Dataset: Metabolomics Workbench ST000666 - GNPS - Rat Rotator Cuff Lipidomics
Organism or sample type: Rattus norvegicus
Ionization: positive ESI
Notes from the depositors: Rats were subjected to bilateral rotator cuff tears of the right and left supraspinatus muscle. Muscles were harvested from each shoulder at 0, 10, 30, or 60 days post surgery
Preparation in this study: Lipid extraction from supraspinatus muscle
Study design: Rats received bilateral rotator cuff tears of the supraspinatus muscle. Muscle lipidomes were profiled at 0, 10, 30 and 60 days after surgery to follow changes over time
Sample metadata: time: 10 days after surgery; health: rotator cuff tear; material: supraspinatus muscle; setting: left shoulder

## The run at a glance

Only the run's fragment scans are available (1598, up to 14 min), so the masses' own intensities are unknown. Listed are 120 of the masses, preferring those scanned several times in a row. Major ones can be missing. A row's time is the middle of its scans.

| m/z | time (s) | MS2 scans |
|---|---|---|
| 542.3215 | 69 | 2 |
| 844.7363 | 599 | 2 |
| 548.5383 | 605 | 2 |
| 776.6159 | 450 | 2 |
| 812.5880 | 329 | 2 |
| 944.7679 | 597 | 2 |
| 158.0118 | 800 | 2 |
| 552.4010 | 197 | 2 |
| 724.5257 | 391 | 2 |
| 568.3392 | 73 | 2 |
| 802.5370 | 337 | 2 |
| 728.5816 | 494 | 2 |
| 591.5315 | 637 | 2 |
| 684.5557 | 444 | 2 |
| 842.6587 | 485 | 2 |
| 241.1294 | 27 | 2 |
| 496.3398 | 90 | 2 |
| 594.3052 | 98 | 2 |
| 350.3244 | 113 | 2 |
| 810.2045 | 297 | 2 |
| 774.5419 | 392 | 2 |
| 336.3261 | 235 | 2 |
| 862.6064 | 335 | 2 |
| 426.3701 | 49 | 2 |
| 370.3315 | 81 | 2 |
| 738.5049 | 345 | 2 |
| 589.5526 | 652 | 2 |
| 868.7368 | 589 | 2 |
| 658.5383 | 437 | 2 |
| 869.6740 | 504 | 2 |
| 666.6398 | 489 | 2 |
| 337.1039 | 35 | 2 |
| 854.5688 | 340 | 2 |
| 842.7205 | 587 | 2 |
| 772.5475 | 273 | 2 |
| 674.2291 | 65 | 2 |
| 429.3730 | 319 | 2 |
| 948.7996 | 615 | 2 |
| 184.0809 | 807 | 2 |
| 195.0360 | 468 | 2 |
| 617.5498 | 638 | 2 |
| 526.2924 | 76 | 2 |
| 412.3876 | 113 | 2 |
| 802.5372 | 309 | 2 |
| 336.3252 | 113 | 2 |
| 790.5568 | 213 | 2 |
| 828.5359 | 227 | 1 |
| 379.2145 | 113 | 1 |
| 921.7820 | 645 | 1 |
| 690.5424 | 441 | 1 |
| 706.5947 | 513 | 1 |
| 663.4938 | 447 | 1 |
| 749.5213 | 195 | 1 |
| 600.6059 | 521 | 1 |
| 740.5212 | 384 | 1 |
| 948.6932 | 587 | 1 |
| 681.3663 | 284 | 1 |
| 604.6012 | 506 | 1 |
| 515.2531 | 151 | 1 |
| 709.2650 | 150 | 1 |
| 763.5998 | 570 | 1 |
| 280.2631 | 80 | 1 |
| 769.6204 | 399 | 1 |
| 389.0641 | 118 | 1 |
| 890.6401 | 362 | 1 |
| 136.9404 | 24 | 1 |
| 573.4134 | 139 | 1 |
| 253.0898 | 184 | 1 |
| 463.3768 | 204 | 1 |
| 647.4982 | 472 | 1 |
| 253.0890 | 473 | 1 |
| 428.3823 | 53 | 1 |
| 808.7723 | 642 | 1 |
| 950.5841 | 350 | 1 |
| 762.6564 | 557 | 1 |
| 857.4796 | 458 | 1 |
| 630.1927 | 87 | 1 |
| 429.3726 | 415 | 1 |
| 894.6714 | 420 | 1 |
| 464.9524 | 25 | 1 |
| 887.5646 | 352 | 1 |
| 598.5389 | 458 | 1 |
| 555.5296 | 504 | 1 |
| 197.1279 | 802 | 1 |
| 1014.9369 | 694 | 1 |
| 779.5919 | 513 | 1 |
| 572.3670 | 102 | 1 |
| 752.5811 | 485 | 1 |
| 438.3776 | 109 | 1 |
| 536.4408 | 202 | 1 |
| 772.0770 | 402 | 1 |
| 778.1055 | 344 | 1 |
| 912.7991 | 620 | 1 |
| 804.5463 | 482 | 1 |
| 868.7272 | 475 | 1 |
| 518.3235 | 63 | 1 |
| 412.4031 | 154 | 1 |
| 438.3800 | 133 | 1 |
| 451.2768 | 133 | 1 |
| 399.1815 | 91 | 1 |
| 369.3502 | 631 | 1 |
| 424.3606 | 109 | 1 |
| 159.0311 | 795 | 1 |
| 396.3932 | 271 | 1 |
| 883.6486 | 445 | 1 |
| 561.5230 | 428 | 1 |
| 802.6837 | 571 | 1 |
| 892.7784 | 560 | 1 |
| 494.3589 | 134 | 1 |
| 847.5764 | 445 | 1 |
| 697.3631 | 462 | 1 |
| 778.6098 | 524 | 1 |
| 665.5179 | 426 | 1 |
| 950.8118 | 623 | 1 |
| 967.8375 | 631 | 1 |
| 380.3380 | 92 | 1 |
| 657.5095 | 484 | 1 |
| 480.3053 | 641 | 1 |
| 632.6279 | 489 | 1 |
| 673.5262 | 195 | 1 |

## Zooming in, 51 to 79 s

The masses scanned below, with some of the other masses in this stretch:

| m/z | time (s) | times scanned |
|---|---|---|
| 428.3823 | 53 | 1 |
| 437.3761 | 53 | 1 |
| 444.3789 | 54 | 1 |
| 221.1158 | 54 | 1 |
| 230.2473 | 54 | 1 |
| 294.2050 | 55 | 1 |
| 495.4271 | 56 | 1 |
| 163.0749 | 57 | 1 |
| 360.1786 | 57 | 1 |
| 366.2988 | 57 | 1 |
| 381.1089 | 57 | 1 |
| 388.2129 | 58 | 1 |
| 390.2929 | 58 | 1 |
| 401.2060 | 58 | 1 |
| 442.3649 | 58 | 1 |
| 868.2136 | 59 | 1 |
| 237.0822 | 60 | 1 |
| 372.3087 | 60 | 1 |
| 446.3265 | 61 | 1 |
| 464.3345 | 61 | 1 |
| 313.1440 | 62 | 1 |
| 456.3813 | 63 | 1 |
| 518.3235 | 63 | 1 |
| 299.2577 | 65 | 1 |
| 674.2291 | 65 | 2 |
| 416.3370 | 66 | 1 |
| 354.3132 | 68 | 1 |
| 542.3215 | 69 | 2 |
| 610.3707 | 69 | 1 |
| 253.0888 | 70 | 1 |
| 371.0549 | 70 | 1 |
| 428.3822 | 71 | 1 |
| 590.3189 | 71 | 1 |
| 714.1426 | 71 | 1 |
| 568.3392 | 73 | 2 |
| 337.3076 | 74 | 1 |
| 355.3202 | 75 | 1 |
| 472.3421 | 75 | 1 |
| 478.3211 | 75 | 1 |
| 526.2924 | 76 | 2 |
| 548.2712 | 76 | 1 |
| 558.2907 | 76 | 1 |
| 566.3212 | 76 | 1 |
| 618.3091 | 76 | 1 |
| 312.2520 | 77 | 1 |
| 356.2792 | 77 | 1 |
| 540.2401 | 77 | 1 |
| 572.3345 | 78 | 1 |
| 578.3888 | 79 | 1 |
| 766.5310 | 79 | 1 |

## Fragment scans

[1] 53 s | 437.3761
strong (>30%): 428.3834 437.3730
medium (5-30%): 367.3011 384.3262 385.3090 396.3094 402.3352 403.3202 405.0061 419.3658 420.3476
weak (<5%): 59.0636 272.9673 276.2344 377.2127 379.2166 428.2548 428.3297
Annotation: Neutral losses: H2O to 419.3658.

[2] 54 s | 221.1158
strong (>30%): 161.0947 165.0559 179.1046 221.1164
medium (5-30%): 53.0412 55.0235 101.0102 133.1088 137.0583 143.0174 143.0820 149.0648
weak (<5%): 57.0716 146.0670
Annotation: The ion is C13H17O3+. This scan alone may not settle the call.

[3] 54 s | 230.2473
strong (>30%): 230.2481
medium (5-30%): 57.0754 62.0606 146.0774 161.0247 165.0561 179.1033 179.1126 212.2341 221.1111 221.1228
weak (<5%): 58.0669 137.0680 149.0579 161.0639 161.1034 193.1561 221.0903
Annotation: Tentative composition C14H32NO+.

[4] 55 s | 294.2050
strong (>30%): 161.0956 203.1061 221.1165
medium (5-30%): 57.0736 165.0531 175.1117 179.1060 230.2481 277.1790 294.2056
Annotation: The ion is C17H28NO3+. Confidence 1.00. Class: Benzene and substituted derivatives.
Annotated peaks:
294.2056: C17H28NO3+ precursor
277.1790: C17H25O3+ (loss of NH3)
221.1165: C13H17O3+ (loss of C4H11N)
179.1060: C11H15O2+ (loss of C6H13NO)
175.1117: C12H15O+ (loss of C5H13NO2)
161.0956: C11H13O+ (loss of C6H15NO2)

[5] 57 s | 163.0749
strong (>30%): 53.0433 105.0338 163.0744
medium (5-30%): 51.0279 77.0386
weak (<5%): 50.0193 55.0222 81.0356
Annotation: Tentative composition C10H11O2+. Possibly formed in the source. Confidence 0.77.
Annotated peaks:
163.0744: C10H11O2+ precursor
105.0338: C7H5O+ (loss of C3H6O)
77.0386: C6H5+ (loss of C4H6O2)

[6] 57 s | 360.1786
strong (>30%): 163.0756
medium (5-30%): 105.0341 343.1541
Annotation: Tentatively Di(propylene glycol) dibenzoate, CC(COCC(C)OC(=O)c1ccccc1)OC(=O)c1ccccc1 or a related isomer (C20H22O5, [M+NH4]+). Confidence 0.64.
Annotated peaks:
343.1541: C20H23O5+ (loss of NH3)
163.0756: C10H11O2+ (loss of C10H15NO3)
105.0341: C7H5O+
Chance of each structure for C20H22O5 [M+NH4]+:
Di(propylene glycol) dibenzoate, CC(COCC(C)OC(=O)c1ccccc1)OC(=O)c1ccccc1 0.29
2-(2-benzoyloxypropoxy)propyl benzoate, CC(COC(=O)c1ccccc1)OCC(C)OC(=O)c1ccccc1 0.10
2-(1-benzoyloxypropan-2-yloxy)propyl benzoate, CC(COC(=O)c1ccccc1)OC(C)COC(=O)c1ccccc1 0.08
3-(3-benzoyloxypropoxy)propyl benzoate, O=C(OCCCOCCCOC(=O)c1ccccc1)c1ccccc1 0.07
none of these 0.46

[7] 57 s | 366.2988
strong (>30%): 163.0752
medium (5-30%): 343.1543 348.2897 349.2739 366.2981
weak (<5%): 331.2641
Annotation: Tentative composition C22H40NO3+. Confidence 0.51.
Annotated peaks:
366.2981: C22H40NO3+ precursor
349.2739: C22H37O3+ (loss of NH3)
348.2897: C22H38NO2+ (loss of H2O)
163.0752: C10H11O2+

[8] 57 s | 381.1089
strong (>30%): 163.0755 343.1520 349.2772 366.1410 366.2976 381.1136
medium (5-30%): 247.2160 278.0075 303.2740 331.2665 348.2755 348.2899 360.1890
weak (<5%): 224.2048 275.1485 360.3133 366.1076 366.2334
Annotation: Elutes with scan 6, and the two masses fit one molecule, C20H22O5, as [M+NH4]+ there and [M+K]+ here. That would make the ion C20H22KO5+.

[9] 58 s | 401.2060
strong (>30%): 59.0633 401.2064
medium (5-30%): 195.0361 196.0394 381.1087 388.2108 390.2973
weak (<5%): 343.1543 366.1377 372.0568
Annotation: The ion is C22H29N2O5+. This ion alone may not settle the call. Some main peaks are unassigned, so the spectrum may be mixed.

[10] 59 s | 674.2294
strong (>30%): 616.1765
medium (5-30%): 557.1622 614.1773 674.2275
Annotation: Ranked ion formulas (unconfirmed): C33H37N3NaO11+, score 0.09.

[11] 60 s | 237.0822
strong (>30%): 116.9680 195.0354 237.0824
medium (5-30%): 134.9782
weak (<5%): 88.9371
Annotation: Likely inorganic or metal-containing ion. Confidence 0.93.

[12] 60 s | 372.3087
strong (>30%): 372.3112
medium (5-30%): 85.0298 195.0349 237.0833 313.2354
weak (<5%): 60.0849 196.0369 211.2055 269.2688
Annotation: Tentative composition C21H42NO4+. This spectrum alone may not be enough to confirm it.

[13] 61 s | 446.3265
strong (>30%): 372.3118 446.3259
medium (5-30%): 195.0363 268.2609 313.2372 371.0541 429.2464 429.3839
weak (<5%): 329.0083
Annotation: Tentative composition C27H44NO4+. This scan alone may not settle the call.

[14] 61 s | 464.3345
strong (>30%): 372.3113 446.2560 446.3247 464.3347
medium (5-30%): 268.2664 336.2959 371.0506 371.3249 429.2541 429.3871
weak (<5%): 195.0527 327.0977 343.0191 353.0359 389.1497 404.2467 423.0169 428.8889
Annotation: Tentative composition C27H46NO5+. Confidence 0.76. Class: Steroids and steroid derivatives.
Annotated peaks:
464.3347: C27H46NO5+ precursor
446.3247: C27H44NO4+ (loss of H2O)
372.3113: C21H42NO4+ (loss of C6H4O)
Chance of each structure for C27H45NO5 [M+H]+:
CC1CCC2N(C1)CC1C(C(O)CC3(O)C1CC1C3CC(O)C3CC(O)CCC31C)C2(C)O 0.34
none of these 0.66

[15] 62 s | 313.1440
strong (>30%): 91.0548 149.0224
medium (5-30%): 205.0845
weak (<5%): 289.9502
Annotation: Tentatively Benzyl butyl phthalate, CCCCOC(=O)c1ccccc1C(=O)OCc1ccccc1 or a related isomer (C19H20O4, [M+H]+). This scan alone may not settle the call. Confidence 0.52.
Annotated peaks:
149.0224: C8H5O3+ (loss of C11H16O)
91.0548: C7H7+
Chance of each structure for C19H20O4 [M+H]+:
Benzyl butyl phthalate, CCCCOC(=O)c1ccccc1C(=O)OCc1ccccc1 0.42
none of these 0.58

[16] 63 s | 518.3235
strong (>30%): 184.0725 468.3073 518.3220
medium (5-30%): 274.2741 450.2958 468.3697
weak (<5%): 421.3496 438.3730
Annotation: [M+H]+ of LPC 18:3, C26H48NO7P (rule-based lipid annotation).
Annotated peaks:
518.3220: C26H49NO7P+ precursor
468.3073: C22H47NO7P+ (loss of C4H2)
450.2958: C22H45NO6P+ (loss of C4H4O)
274.2741: C16H36NO2+
184.0725: C5H15NO4P+

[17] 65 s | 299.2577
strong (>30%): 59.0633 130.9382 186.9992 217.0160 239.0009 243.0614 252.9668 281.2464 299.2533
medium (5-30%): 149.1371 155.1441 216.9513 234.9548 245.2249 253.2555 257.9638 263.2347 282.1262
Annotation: No annotation.

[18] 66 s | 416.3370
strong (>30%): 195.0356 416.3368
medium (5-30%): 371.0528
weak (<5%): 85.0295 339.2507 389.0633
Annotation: Tentative composition C23H46NO5+. This scan alone may not settle the call.

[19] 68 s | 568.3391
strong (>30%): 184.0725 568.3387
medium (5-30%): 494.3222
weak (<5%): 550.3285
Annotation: Likely the lipid LPC 22:6 (C30H50NO7P, [M+H]+). Confidence 0.72.
Annotated peaks:
568.3387: C30H51NO7P+ precursor
550.3285: C30H49NO6P+ (loss of H2O)
184.0725: C5H15NO4P+

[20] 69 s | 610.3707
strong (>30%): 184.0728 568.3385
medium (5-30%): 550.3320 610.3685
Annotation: Tentatively the lipid PC 21:1;O2 (C29H56NO10P, [M+H]+). Confidence 0.51.
Annotated peaks:
610.3685: C29H57NO10P+ precursor
184.0728: C5H15NO4P+

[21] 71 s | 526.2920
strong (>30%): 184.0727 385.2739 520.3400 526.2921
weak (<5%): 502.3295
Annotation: Tentative composition C27H45NO7P+. Confidence 0.70. Class: Glycerophospholipids.
Annotated peaks:
526.2921: C27H45NO7P+ precursor
385.2739: C25H37O3+ (loss of C2H8NO4P)
184.0727: C5H15NO4P+

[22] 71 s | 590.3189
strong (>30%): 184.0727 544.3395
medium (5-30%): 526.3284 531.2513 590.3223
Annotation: Elutes with scan 19, and together they fit one molecule, C30H50NO7P, as [M+H]+ there and [M+Na]+ here. So this ion is probably C30H50NNaO7P+.

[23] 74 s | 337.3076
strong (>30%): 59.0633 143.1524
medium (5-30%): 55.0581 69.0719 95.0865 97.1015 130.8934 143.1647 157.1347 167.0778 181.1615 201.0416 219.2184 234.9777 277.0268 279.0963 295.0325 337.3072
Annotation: Tentative composition C22H41O2+. This scan alone may not settle the call. Some main peaks are unassigned, so the spectrum may be mixed.

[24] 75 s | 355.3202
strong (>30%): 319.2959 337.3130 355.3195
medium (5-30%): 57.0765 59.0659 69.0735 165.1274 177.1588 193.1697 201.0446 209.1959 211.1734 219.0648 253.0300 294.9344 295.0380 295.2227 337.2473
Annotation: Tentative composition C22H43O3+. This scan alone may not settle the call.

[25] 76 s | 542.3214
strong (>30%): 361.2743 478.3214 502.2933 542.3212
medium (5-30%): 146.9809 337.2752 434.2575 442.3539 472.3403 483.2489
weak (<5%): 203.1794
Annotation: Tentatively the lipid LPC 18:2 (C26H50NO7P, [M+Na]+). This ion alone may not settle the call. Confidence 0.53.
Annotated peaks:
542.3212: C26H50NNaO7P+ precursor
483.2489: C23H41NaO7P+ (loss of C3H9N)
361.2743: C23H37O3+
337.2752: C21H37O3+
146.9809: C2H5NaO4P+

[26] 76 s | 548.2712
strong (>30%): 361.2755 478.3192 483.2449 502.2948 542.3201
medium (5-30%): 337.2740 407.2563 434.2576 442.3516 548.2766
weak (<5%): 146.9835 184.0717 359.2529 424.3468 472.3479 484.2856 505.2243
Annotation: Tentative composition C27H44NNaO7P+. This ion alone may not settle the call.

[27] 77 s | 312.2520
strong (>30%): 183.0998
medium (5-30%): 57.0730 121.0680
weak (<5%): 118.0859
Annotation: Tentative composition C18H34NO3+. This scan alone may not settle the call.

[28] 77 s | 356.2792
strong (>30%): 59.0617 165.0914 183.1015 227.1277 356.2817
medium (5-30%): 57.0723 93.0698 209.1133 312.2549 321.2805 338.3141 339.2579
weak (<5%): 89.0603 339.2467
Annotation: Tentative composition C20H38NO4+. Confidence 0.85.
Annotated peaks:
356.2817: C20H38NO4+ precursor
312.2549: C18H34NO3+ (loss of C2H4O)
227.1277: C12H19O4+ (loss of C8H19N)
183.1015: C10H15O3+ (loss of C10H23NO)
165.0914: C10H13O2+
93.0698: C7H9+

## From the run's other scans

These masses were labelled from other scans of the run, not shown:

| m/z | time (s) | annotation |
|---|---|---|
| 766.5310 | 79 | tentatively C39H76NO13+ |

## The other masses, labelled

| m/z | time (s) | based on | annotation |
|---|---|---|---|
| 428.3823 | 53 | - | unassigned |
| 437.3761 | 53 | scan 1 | unassigned |
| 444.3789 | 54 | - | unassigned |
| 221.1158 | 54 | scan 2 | probably C13H17O3+ |
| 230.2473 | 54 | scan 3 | tentatively C14H32NO+ |
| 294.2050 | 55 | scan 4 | C17H28NO3+ |
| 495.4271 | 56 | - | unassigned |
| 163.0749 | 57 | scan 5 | tentatively C10H11O2+ |
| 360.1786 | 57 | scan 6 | tentatively Di(propylene glycol) dibenzoate or an isomer, C20H22O5 [M+NH4]+, usually a lab contaminant |
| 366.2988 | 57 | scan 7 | tentatively C22H40NO3+ |
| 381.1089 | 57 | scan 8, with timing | probably [M+K]+ of the molecule that gives 360.1786 (tentatively Di(propylene glycol) dibenzoate or an isomer), usually a lab contaminant |
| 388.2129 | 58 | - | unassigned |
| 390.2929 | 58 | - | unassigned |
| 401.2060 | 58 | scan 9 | probably C22H29N2O5+ (the spectrum may be mixed) |
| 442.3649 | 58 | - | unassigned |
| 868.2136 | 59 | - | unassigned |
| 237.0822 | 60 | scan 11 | probably an inorganic or metal-containing ion |
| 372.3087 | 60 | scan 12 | tentatively C21H42NO4+ |
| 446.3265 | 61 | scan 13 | tentatively C27H44NO4+ |
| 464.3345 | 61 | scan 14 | tentatively C27H46NO5+ |
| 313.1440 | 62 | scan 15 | tentatively Benzyl butyl phthalate or an isomer, C19H20O4 [M+H]+, usually a lab contaminant |
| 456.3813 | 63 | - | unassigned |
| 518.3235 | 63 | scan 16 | LPC 18:3, C26H48NO7P [M+H]+ |
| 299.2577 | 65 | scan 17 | unassigned |
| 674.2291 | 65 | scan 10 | unassigned |
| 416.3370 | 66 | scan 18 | tentatively C23H46NO5+ |
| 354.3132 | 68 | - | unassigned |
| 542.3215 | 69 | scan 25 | tentatively LPC 18:2, C26H50NO7P [M+Na]+ |
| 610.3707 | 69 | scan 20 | tentatively PC 21:1;O2, C29H56NO10P [M+H]+ |
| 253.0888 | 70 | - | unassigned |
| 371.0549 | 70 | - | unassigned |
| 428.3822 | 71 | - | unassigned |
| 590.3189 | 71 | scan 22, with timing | probably [M+Na]+ of the molecule that gives 568.3392 (likely LPC 22:6) |
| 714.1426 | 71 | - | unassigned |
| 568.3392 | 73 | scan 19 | likely LPC 22:6, C30H50NO7P [M+H]+ |
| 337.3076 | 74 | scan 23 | tentatively C22H41O2+ (the spectrum may be mixed) |
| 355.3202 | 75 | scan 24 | tentatively C22H43O3+ |
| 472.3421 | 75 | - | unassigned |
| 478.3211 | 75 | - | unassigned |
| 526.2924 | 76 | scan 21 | tentatively C27H45NO7P+ |
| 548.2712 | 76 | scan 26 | tentatively C27H44NNaO7P+ |
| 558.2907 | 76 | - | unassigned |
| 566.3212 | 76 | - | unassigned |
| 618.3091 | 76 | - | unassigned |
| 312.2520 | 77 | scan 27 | tentatively C18H34NO3+ |
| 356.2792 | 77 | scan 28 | tentatively C20H38NO4+ |
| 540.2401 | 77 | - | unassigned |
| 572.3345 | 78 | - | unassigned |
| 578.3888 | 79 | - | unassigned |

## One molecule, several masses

- At 57 s, 2 masses probably come from one molecule, tentatively Di(propylene glycol) dibenzoate or an isomer (C20H22O5), usually a lab contaminant: 360.1786 [M+NH4]+ and 381.1089 [M+K]+.
- At 73 s, 2 masses probably come from one molecule, likely LPC 22:6 (C30H50NO7P): 568.3392 [M+H]+ and 590.3189 [M+Na]+.